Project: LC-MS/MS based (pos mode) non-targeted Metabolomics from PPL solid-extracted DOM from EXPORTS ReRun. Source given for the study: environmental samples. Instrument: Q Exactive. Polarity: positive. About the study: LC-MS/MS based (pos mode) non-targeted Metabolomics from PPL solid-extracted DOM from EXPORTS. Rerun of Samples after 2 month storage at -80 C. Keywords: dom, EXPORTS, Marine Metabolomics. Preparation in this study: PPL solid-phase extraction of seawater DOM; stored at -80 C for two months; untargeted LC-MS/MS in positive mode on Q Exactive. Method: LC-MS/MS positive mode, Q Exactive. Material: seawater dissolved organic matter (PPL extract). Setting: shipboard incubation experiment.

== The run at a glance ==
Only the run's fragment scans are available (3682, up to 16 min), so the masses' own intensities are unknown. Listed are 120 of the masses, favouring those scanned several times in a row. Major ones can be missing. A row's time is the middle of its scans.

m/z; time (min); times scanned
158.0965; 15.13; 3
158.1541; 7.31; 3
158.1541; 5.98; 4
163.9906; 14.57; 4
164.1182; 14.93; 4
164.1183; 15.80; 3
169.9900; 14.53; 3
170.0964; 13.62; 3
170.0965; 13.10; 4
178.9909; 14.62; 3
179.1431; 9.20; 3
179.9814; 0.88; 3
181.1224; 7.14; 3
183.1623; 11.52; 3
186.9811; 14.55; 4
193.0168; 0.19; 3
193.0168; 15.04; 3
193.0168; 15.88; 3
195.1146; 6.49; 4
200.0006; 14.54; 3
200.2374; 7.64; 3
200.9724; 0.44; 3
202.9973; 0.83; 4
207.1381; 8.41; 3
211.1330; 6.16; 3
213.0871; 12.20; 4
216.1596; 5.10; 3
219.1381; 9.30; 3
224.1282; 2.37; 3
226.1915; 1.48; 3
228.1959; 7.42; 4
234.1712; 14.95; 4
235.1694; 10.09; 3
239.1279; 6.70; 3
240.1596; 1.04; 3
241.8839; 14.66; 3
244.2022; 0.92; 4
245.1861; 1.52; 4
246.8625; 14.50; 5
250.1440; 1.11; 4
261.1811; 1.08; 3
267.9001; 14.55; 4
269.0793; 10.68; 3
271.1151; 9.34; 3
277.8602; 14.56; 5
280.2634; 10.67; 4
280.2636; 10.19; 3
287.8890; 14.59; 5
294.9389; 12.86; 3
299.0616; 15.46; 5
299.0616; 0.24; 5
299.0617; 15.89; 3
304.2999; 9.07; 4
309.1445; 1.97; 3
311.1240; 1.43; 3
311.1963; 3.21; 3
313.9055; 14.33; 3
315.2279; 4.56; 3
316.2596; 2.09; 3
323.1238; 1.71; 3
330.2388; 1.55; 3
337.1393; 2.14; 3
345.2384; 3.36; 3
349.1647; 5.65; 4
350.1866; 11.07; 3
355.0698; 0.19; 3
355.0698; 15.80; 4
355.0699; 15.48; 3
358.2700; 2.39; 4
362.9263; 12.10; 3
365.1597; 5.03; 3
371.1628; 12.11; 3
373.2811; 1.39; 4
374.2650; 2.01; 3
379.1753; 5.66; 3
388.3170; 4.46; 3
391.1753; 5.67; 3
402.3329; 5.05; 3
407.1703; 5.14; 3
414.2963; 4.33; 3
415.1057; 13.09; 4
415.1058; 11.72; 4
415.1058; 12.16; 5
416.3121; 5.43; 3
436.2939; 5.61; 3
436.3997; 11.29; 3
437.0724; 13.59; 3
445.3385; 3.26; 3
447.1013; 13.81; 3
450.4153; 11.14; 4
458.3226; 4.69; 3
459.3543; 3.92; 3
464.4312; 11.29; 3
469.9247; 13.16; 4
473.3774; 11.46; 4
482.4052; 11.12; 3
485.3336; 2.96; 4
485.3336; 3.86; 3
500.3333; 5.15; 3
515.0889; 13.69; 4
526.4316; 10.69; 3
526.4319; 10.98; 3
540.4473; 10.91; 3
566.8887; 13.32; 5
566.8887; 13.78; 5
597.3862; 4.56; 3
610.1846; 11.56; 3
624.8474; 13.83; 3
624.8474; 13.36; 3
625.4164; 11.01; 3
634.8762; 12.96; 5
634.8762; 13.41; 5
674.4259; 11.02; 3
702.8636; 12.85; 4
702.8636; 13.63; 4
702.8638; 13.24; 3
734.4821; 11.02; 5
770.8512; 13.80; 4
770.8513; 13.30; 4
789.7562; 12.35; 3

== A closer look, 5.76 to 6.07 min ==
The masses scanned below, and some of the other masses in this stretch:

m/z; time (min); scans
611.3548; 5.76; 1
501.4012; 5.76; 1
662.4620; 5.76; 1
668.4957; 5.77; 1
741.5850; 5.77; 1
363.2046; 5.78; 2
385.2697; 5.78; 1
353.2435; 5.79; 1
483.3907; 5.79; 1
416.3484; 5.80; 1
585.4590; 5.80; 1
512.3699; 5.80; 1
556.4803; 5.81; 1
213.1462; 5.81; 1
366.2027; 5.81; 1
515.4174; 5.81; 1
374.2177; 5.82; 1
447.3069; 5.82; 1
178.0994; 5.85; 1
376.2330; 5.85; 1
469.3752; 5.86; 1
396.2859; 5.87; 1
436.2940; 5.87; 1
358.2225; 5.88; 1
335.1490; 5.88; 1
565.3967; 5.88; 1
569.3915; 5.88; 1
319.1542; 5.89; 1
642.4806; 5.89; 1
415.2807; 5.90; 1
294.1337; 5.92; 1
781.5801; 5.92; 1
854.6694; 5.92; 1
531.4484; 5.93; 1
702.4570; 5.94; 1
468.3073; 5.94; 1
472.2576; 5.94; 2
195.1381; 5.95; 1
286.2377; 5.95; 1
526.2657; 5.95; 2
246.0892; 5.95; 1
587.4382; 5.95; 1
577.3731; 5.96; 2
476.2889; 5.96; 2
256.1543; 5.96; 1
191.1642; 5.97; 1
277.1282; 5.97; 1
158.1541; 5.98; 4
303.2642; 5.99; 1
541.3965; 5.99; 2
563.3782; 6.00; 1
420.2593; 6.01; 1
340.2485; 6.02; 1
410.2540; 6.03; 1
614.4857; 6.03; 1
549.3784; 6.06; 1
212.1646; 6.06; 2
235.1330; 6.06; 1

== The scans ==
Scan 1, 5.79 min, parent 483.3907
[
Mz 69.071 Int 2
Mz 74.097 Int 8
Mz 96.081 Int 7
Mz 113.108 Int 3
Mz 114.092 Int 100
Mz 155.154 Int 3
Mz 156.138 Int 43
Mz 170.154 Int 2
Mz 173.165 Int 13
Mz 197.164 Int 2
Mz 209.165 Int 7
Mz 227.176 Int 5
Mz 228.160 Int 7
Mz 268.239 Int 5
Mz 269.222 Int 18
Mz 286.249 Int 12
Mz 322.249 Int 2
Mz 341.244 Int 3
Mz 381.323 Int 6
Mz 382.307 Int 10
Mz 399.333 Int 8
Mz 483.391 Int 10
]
C26H51N4O4+; most likely C26H50N4O4 as [M+H]+. No structure assigned. Confidence 0.98.
Assigned peaks:
- 483.391: precursor
- 399.333: C21H43N4O3+ (loss of C5H8O)
- 382.307: C21H40N3O3+
- 381.323: C21H41N4O2+
- 269.222: C15H29N2O2+
- 268.239: C15H30N3O+
- 228.160: C12H22NO3+
- 227.176: C12H23N2O2+
- 209.165: C12H21N2O+
- 173.165: C9H21N2O+
- 156.138: C9H18NO+
- 114.092: C6H12NO+
- 96.081: C6H10N+
- 74.097: C4H12N+

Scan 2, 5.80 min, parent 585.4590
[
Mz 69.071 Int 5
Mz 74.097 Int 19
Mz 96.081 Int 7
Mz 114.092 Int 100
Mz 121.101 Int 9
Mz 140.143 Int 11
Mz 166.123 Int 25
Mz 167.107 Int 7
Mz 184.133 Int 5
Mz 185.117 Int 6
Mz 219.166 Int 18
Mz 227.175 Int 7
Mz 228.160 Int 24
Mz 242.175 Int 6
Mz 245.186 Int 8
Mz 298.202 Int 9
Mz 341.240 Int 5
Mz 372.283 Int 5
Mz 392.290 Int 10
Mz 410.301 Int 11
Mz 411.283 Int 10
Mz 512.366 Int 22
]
Small ions: 121.101 C9H13+, 114.092 C6H12NO+, 96.081 C6H10N+, 69.071 C5H9+. No confident formula. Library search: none.

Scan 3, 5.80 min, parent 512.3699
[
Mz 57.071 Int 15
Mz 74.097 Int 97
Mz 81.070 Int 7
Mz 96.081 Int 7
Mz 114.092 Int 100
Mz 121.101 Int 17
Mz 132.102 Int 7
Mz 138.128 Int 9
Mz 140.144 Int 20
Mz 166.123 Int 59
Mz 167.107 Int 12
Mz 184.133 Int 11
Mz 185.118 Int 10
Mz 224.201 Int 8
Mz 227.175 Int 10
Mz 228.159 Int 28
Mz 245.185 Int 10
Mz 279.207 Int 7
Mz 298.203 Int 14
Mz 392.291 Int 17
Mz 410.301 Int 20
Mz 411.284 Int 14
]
Small ions: 166.123 C10H16NO+, 140.144 C9H18N+, 138.128 C9H16N+, 132.102 C6H14NO2+, 121.101 C9H13+, 114.092 C6H12NO+, 96.081 C6H10N+, 81.070 C6H9+, 74.097 C4H12N+. No confident formula. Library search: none.

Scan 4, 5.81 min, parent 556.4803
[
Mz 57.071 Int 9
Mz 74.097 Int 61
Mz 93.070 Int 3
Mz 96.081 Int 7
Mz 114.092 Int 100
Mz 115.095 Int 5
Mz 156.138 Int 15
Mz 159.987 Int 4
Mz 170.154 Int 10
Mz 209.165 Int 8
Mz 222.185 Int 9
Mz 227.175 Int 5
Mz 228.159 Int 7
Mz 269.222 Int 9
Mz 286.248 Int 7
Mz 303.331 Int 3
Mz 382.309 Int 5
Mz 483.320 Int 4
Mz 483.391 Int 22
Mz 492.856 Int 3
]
Small ions: 170.154 C10H20NO+, 114.092 C6H12NO+, 96.081 C6H10N+, 74.097 C4H12N+. No confident formula. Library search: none.

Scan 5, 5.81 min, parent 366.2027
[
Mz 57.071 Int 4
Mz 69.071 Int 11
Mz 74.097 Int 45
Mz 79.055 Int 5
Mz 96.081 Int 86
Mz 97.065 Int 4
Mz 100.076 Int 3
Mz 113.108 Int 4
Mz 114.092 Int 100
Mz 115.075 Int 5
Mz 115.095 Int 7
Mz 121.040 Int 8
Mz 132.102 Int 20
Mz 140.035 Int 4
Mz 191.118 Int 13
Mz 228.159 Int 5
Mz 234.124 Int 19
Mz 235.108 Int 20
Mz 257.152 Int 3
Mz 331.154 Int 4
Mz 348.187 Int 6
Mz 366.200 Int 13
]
Formula candidates: C18H28N3O5+, score 0.55. Top candidate: [M+H]+ of C18H27N3O5. Assuming C18H28N3O5+: assigned ions: 235.108 C12H15N2O3+, 234.124 C12H16N3O2+, 191.118 C11H15N2O+, 140.035 C6H6NO3+, 132.102 C6H14NO2+, 121.040 C6H5N2O+, 115.075 C6H11O2+, 114.092 C6H12NO+, 113.108 C6H13N2+, 96.081 C6H10N+, 79.055 C6H7+, 74.097 C4H12N+, 69.071 C5H9+. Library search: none.

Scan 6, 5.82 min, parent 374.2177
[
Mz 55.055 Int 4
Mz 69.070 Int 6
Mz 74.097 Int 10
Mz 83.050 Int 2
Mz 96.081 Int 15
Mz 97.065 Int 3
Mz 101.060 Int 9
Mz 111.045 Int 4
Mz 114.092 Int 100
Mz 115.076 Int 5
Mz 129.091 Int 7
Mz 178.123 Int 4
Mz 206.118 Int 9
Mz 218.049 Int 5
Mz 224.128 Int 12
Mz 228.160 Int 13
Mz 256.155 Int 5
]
C18H32NO7+; most likely C18H31NO7 as [M+H]+. No structure assigned. Confidence 0.99.
Assigned peaks:
- 256.155: C13H22NO4+
- 228.160: C12H22NO3+
- 224.128: C12H18NO3+
- 129.091: C7H13O2+
- 115.076: C6H11O2+
- 114.092: C6H12NO+
- 101.060: C5H9O2+
- 96.081: C6H10N+
- 74.097: C4H12N+
- 69.070: C5H9+

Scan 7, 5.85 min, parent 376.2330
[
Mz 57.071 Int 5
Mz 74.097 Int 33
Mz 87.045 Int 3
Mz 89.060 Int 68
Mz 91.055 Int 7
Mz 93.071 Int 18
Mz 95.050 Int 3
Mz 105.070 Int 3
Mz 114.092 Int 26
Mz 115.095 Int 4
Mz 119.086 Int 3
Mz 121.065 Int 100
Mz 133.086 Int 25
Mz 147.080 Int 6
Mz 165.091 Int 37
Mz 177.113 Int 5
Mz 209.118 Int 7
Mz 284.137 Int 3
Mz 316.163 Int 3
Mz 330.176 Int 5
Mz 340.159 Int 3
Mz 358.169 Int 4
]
Ion formula C18H34NO7+; adduct and structure open. Confidence 1.00. Class: Phenol ethers.
Assigned peaks:
- 177.113: C8H17O4+
- 165.091: C10H13O2+
- 147.080: C10H11O+
- 133.086: C6H13O3+
- 121.065: C8H9O+
- 93.071: C7H9+
- 91.055: C7H7+
- 89.060: C4H9O2+
- 57.071: C4H9+

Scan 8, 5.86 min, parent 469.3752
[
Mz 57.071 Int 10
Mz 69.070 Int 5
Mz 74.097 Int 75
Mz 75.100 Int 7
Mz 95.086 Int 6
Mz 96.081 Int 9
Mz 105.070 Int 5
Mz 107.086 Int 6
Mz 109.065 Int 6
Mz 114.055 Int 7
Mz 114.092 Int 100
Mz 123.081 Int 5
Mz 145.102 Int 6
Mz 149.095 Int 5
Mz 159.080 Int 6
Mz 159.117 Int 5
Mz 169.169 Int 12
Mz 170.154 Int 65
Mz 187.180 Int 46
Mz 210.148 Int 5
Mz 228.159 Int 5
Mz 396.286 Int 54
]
Small ions: 170.154 C10H20NO+, 159.117 C12H15+, 145.102 C11H13+, 114.092 C6H12NO+, 114.055 C5H8NO2+, 109.065 C7H9O+, 107.086 C8H11+, 105.070 C8H9+, 96.081 C6H10N+, 95.086 C7H11+, 74.097 C4H12N+, 69.070 C5H9+, 57.071 C4H9+. Formula candidates: C25H49N4O4+, score 0.27. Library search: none.

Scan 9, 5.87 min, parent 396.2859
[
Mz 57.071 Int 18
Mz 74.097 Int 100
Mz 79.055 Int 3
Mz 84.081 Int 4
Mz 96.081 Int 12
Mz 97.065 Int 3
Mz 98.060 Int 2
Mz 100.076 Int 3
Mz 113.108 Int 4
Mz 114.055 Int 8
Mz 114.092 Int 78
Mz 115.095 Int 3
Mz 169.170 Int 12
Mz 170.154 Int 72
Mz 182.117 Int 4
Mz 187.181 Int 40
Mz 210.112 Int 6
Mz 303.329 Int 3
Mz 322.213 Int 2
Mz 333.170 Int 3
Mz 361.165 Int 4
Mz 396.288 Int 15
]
C21H38N3O4+; most likely C21H37N3O4 as [M+H]+. No structure assigned. Confidence 0.80.
Assigned peaks:
- 396.288: precursor
- 210.112: C11H16NO3+
- 187.181: C10H23N2O+
- 170.154: C10H20NO+
- 169.170: C10H21N2+
- 114.092: C6H12NO+
- 114.055: C5H8NO2+
- 96.081: C6H10N+
- 74.097: C4H12N+
- 57.071: C4H9+

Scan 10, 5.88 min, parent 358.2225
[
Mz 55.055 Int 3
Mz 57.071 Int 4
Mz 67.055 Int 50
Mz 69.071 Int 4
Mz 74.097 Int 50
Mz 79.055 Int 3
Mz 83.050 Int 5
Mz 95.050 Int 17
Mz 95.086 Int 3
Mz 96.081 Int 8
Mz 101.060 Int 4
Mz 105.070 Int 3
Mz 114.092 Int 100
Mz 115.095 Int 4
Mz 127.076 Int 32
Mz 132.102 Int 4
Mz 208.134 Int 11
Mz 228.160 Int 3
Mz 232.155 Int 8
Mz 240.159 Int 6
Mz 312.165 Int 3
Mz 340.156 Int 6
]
C18H32NO6+; most likely C18H31NO6 as [M+H]+. No structure assigned. Confidence 0.86.
Assigned peaks:
- 240.159: C13H22NO3+
- 232.155: C11H22NO4+
- 208.134: C12H18NO2+
- 127.076: C7H11O2+
- 114.092: C6H12NO+
- 101.060: C5H9O2+
- 96.081: C6H10N+
- 95.050: C6H7O+
- 83.050: C5H7O+
- 74.097: C4H12N+
- 67.055: C5H7+
- 57.071: C4H9+

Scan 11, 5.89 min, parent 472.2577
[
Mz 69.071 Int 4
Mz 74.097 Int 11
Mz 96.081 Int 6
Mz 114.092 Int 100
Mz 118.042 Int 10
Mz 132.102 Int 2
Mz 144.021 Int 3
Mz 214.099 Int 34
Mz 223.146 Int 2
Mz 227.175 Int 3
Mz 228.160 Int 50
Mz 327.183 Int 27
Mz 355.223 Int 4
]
Small ions: 114.092 C6H12NO+, 96.081 C6H10N+, 74.097 C4H12N+. Formula candidates: C23H39ClN3O5+, score 0.09. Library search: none.

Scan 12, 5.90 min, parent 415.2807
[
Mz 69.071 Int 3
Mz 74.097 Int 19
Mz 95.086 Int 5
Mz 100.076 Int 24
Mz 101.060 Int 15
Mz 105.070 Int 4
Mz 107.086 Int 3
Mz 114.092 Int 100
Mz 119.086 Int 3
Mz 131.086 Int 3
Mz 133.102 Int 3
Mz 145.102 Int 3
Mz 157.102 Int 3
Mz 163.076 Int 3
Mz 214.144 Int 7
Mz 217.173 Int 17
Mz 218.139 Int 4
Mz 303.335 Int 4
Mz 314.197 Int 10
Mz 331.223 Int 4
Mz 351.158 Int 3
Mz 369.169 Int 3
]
Ion formula probably C21H39N2O6+. Confidence 0.56.
Assigned peaks:
- 314.197: C16H28NO5+
- 218.139: C10H20NO4+
- 214.144: C11H20NO3+
- 114.092: C6H12NO+
- 101.060: C5H9O2+
- 100.076: C5H10NO+
- 95.086: C7H11+
- 74.097: C4H12N+

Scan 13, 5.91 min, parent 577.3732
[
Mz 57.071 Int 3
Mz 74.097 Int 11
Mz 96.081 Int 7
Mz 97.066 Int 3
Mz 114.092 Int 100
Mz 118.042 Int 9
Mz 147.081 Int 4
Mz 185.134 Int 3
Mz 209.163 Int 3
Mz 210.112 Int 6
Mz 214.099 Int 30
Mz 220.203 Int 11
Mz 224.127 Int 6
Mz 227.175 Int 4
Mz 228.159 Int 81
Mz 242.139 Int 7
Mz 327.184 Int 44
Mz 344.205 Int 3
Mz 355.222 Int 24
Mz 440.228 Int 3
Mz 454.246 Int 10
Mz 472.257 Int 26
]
Small ions: 114.092 C6H12NO+, 96.081 C6H10N+, 74.097 C4H12N+. No confident formula. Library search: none.

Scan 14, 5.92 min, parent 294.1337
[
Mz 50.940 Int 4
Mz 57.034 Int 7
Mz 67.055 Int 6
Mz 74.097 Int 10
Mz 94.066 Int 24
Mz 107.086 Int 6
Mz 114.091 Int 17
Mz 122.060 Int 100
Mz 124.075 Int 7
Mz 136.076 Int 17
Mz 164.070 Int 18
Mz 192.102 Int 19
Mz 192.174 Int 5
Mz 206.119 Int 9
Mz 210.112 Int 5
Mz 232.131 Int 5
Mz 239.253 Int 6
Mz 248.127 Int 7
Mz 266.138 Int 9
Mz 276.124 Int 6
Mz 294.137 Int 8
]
Ion formula C15H20NO5+; adduct and structure open. Confidence 1.00.
Assigned peaks:
- 294.137: precursor
- 276.124: C15H18NO4+ (loss of H2O)
- 210.112: C11H16NO3+ (loss of C4H4O2)
- 206.119: C12H16NO2+ (loss of C3H4O3)
- 164.070: C9H10NO2+
- 136.076: C8H10NO+
- 124.075: C7H10NO+
- 122.060: C7H8NO+
- 114.091: C6H12NO+
- 107.086: C8H11+
- 94.066: C6H8N+
- 74.097: C4H12N+
- 67.055: C5H7+
- 57.034: C3H5O+

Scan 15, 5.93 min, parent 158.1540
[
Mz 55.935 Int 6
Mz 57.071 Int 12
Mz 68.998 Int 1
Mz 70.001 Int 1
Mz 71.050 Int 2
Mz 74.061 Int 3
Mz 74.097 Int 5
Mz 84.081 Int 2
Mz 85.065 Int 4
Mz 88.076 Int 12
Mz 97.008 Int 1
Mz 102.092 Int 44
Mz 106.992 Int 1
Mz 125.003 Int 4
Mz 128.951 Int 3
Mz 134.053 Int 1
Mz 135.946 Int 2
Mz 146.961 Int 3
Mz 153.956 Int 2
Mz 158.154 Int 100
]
C9H20NO+; most likely C9H19NO as [M+H]+. No structure assigned. Confidence 0.93.
Assigned peaks:
- 158.154: precursor
- 102.092: C5H12NO+ (loss of C4H8)
- 88.076: C4H10NO+ (loss of C5H10)
- 85.065: C5H9O+ (loss of C4H11N)
- 74.097: C4H12N+ (loss of C5H8O)
- 74.061: C3H8NO+ (loss of C6H12)
- 57.071: C4H9+

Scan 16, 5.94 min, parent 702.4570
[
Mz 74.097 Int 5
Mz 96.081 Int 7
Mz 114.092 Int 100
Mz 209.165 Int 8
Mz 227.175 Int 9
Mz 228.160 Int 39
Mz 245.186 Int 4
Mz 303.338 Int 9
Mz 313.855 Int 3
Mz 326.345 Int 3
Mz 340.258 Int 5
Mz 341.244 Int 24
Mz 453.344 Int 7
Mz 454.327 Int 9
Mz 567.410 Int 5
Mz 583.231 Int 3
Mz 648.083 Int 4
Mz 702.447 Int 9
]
Small ions: 114.092 C6H12NO+, 96.081 C6H10N+. No confident formula. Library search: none.

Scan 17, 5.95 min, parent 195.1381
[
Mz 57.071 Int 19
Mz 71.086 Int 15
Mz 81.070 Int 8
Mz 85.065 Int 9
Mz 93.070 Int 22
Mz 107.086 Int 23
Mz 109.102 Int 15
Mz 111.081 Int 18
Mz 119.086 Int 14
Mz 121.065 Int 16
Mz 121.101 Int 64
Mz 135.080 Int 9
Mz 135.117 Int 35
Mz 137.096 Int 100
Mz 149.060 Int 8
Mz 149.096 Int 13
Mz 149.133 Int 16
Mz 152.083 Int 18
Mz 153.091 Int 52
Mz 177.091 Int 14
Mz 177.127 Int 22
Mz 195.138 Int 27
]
Ion formula C12H19O2+; adduct and structure open. Confidence 1.00.
Assigned peaks:
- 195.138: precursor
- 177.127: C12H17O+ (loss of H2O)
- 153.091: C9H13O2+ (loss of C3H6)
- 152.083: C9H12O2+•
- 149.133: C11H17+ (loss of CH2O2)
- 149.096: C10H13O+ (loss of C2H6O)
- 137.096: C9H13O+ (loss of C3H6O)
- 135.117: C10H15+ (loss of C2H4O2)
- 135.080: C9H11O+ (loss of C3H8O)
- 121.101: C9H13+ (loss of C3H6O2)
- 121.065: C8H9O+ (loss of C4H10O)
- 119.086: C9H11+ (loss of C3H8O2)
- 111.081: C7H11O+ (loss of C5H8O)
- 109.102: C8H13+ (loss of C4H6O2)
- 107.086: C8H11+ (loss of C4H8O2)
- 93.070: C7H9+
- 85.065: C5H9O+
- 81.070: C6H9+
- 71.086: C5H11+
- 57.071: C4H9+

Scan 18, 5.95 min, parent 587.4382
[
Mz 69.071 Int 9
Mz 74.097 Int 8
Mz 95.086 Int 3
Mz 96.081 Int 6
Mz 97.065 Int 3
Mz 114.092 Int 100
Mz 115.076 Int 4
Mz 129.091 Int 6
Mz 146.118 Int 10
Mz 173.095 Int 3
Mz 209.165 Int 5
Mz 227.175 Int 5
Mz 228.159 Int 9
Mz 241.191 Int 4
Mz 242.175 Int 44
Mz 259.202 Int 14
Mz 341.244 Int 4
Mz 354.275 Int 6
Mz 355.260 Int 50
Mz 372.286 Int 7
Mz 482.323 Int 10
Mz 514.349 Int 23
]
C30H59N4O7+; most likely C30H55N3O7 as [M+NH4]+. No structure assigned. Confidence 0.95.
Assigned peaks:
- 355.260: C19H35N2O4+
- 341.244: C18H33N2O4+
- 259.202: C13H27N2O3+
- 228.159: C12H22NO3+
- 227.175: C12H23N2O2+
- 209.165: C12H21N2O+
- 146.118: C7H16NO2+
- 129.091: C7H13O2+
- 115.076: C6H11O2+
- 114.092: C6H12NO+
- 96.081: C6H10N+
- 74.097: C4H12N+
- 69.071: C5H9+

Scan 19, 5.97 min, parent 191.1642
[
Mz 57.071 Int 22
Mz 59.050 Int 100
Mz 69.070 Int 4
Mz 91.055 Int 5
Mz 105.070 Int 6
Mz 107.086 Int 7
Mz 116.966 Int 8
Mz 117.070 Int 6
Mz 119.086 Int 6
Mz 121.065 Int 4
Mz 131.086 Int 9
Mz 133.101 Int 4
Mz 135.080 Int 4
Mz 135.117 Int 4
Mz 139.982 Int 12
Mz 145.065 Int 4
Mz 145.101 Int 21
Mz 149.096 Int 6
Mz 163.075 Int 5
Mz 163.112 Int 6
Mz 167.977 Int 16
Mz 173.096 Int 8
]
C10H23O3+; most likely C10H22O3 as [M+H]+. No structure assigned. Confidence 0.93. Class: Organooxygen compounds.
Assigned peaks:
- 107.086: C8H11+
- 59.050: C3H7O+
- 57.071: C4H9+

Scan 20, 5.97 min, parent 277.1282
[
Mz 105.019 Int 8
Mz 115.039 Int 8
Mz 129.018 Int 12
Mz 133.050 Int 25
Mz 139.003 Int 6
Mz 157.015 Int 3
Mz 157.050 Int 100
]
C12H20O7, seen as [M+H]+. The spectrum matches Triethyl citrate, CCOC(=O)CC(O)(CC(=O)OCC)C(=O)OCC (MSI level 2). (Organic acids and derivatives > Carboxylic acids and derivatives).
Assigned peaks:
- 157.050: C7H9O4+
- 133.050: C5H9O4+
- 129.018: C5H5O4+
- 115.039: C5H7O3+
- 105.019: C3H5O4+

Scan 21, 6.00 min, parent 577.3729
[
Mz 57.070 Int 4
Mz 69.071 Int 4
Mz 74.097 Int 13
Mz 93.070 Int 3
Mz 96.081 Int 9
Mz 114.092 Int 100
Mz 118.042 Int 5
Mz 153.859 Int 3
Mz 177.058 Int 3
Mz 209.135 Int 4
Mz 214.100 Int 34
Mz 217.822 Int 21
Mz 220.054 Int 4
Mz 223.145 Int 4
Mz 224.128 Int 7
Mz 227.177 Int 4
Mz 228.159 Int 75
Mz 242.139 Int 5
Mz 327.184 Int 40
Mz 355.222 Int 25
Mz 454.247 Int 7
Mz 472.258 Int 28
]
Small ions: 114.092 C6H12NO+, 96.081 C6H10N+, 74.097 C4H12N+. No confident formula. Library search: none.

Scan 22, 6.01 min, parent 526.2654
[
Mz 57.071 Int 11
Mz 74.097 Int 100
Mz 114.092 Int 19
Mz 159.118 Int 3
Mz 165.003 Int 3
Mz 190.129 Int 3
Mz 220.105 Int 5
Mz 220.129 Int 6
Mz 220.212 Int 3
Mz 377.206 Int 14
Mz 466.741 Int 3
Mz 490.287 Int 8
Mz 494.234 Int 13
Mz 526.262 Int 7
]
Small ions: 114.092 C6H12NO+, 74.097 C4H12N+. No confident formula. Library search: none.

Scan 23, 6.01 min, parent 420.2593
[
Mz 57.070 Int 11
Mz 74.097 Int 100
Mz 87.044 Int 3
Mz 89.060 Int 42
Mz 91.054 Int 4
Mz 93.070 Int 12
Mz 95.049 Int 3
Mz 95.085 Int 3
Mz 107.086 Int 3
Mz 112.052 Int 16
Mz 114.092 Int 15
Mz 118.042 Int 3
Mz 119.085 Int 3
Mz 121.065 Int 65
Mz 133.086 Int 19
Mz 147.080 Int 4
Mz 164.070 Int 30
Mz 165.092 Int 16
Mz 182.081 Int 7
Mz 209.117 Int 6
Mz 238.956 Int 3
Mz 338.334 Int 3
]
Ion formula C20H38NO8+; adduct and structure open. Confidence 0.99. Class: Phenol ethers.
Assigned peaks:
- 182.081: C9H12NO3+
- 165.092: C10H13O2+
- 164.070: C9H10NO2+
- 133.086: C6H13O3+
- 121.065: C8H9O+
- 93.070: C7H9+
- 89.060: C4H9O2+
- 57.070: C4H9+

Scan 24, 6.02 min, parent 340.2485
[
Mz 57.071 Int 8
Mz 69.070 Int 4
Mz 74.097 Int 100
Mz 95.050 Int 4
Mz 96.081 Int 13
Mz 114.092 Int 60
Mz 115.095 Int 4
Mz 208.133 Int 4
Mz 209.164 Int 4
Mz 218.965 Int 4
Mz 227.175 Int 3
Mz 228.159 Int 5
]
Ion formula probably C19H34NO4+. Confidence 0.79.
Assigned peaks:
- 208.133: C12H18NO2+
- 114.092: C6H12NO+
- 96.081: C6H10N+
- 95.050: C6H7O+
- 74.097: C4H12N+
- 57.071: C4H9+

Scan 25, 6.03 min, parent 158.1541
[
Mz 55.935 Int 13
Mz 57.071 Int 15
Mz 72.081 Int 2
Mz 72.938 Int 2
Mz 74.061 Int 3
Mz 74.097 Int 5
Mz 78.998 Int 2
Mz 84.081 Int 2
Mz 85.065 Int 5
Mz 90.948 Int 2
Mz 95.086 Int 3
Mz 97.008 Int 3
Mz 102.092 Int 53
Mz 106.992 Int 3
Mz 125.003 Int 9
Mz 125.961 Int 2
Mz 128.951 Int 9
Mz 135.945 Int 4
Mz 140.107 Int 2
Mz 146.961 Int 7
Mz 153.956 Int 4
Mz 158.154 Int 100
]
C9H20NO+; most likely C9H19NO as [M+H]+. No structure assigned. Confidence 0.87.
Ranked candidates for C9H19NO [M+H]+:
- 0.06 3-methyl-N-(2-methylpropyl)butanamide, CC(C)CNC(=O)CC(C)C
- 0.06 N-(2-methylpropyl)pentanamide, CCCCC(=O)NCC(C)C
- 0.05 N,N-dibutylformamide, CCCCN(C=O)CCCC
- 0.83 other
Assigned peaks:
- 158.154: precursor
- 102.092: C5H12NO+ (loss of C4H8)
- 95.086: C7H11+
- 85.065: C5H9O+ (loss of C4H11N)
- 74.097: C4H12N+ (loss of C5H8O)
- 74.061: C3H8NO+ (loss of C6H12)
- 72.081: C4H10N+ (loss of C5H10O)
- 57.071: C4H9+

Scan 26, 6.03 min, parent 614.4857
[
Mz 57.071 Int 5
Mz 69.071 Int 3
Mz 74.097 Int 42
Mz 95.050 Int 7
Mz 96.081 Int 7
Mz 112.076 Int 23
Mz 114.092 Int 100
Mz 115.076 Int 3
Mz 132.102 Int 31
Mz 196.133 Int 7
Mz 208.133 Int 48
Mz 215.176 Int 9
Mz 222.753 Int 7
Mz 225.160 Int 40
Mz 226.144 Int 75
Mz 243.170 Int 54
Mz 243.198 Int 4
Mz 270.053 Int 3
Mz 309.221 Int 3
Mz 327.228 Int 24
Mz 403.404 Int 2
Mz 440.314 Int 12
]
Small ions: 132.102 C6H14NO2+, 114.092 C6H12NO+, 112.076 C6H10NO+, 96.081 C6H10N+, 95.050 C6H7O+, 74.097 C4H12N+. No confident formula. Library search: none.

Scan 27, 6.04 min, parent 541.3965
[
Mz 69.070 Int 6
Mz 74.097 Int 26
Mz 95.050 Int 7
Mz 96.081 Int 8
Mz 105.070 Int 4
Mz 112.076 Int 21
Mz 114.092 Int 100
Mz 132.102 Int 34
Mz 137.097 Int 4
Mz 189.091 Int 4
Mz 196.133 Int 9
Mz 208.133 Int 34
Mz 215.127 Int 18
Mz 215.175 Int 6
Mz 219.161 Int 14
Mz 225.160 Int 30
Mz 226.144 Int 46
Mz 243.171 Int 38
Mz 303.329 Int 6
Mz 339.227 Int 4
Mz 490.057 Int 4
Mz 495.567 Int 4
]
Small ions: 132.102 C6H14NO2+, 114.092 C6H12NO+, 112.076 C6H10NO+, 96.081 C6H10N+, 95.050 C6H7O+, 74.097 C4H12N+, 69.070 C5H9+. Formula candidates: C28H53N4O6+, score 0.13. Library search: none.

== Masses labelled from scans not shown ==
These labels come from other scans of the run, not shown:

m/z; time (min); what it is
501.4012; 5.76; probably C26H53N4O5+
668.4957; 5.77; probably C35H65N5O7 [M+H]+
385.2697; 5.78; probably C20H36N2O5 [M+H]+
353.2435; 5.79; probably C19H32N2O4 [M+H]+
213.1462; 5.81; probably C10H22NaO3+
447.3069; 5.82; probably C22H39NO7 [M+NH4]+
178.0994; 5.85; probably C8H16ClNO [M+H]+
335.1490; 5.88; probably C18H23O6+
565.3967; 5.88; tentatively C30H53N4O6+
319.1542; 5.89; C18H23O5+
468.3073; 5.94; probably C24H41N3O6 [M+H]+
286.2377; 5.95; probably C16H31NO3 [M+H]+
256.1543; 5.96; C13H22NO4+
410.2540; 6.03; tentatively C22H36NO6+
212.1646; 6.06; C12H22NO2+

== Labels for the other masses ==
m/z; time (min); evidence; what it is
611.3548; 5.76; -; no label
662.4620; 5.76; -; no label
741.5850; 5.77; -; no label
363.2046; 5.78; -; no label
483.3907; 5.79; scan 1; probably C26H50N4O4 [M+H]+
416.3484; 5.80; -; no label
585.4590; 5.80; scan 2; no label
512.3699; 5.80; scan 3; no label
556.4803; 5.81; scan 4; no label
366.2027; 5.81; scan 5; no label
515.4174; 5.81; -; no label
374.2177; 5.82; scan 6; probably C18H31NO7 [M+H]+
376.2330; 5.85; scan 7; C18H34NO7+
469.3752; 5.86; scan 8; no label
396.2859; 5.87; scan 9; probably C21H37N3O4 [M+H]+
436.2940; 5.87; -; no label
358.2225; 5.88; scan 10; probably C18H31NO6 [M+H]+
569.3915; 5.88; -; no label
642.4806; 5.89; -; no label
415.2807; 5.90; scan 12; tentatively C21H39N2O6+
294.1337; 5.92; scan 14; C15H20NO5+
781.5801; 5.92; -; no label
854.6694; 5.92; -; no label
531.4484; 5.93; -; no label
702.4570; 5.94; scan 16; no label
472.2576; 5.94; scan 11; no label
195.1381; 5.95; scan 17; C12H19O2+
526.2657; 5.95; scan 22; no label
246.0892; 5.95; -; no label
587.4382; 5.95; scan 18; probably C30H55N3O7 [M+NH4]+
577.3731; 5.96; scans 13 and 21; no label
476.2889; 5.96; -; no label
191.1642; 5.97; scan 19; probably C10H22O3 [M+H]+
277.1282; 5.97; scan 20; putatively Triethyl citrate, C12H20O7 [M+H]+, usually a lab contaminant
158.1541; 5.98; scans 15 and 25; probably C9H19NO [M+H]+
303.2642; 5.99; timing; probably [M+NH4]+ of the molecule that gives 286.2377 (C16H31NO3)
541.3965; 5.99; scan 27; no label
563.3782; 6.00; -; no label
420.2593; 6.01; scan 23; C20H38NO8+
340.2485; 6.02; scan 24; tentatively C19H34NO4+
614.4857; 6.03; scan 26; no label
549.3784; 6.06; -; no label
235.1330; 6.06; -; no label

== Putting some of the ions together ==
- At 5.95 min, 2 masses probably come from one molecule, C16H31NO3: 286.2377 [M+H]+ and 303.2642 [M+NH4]+.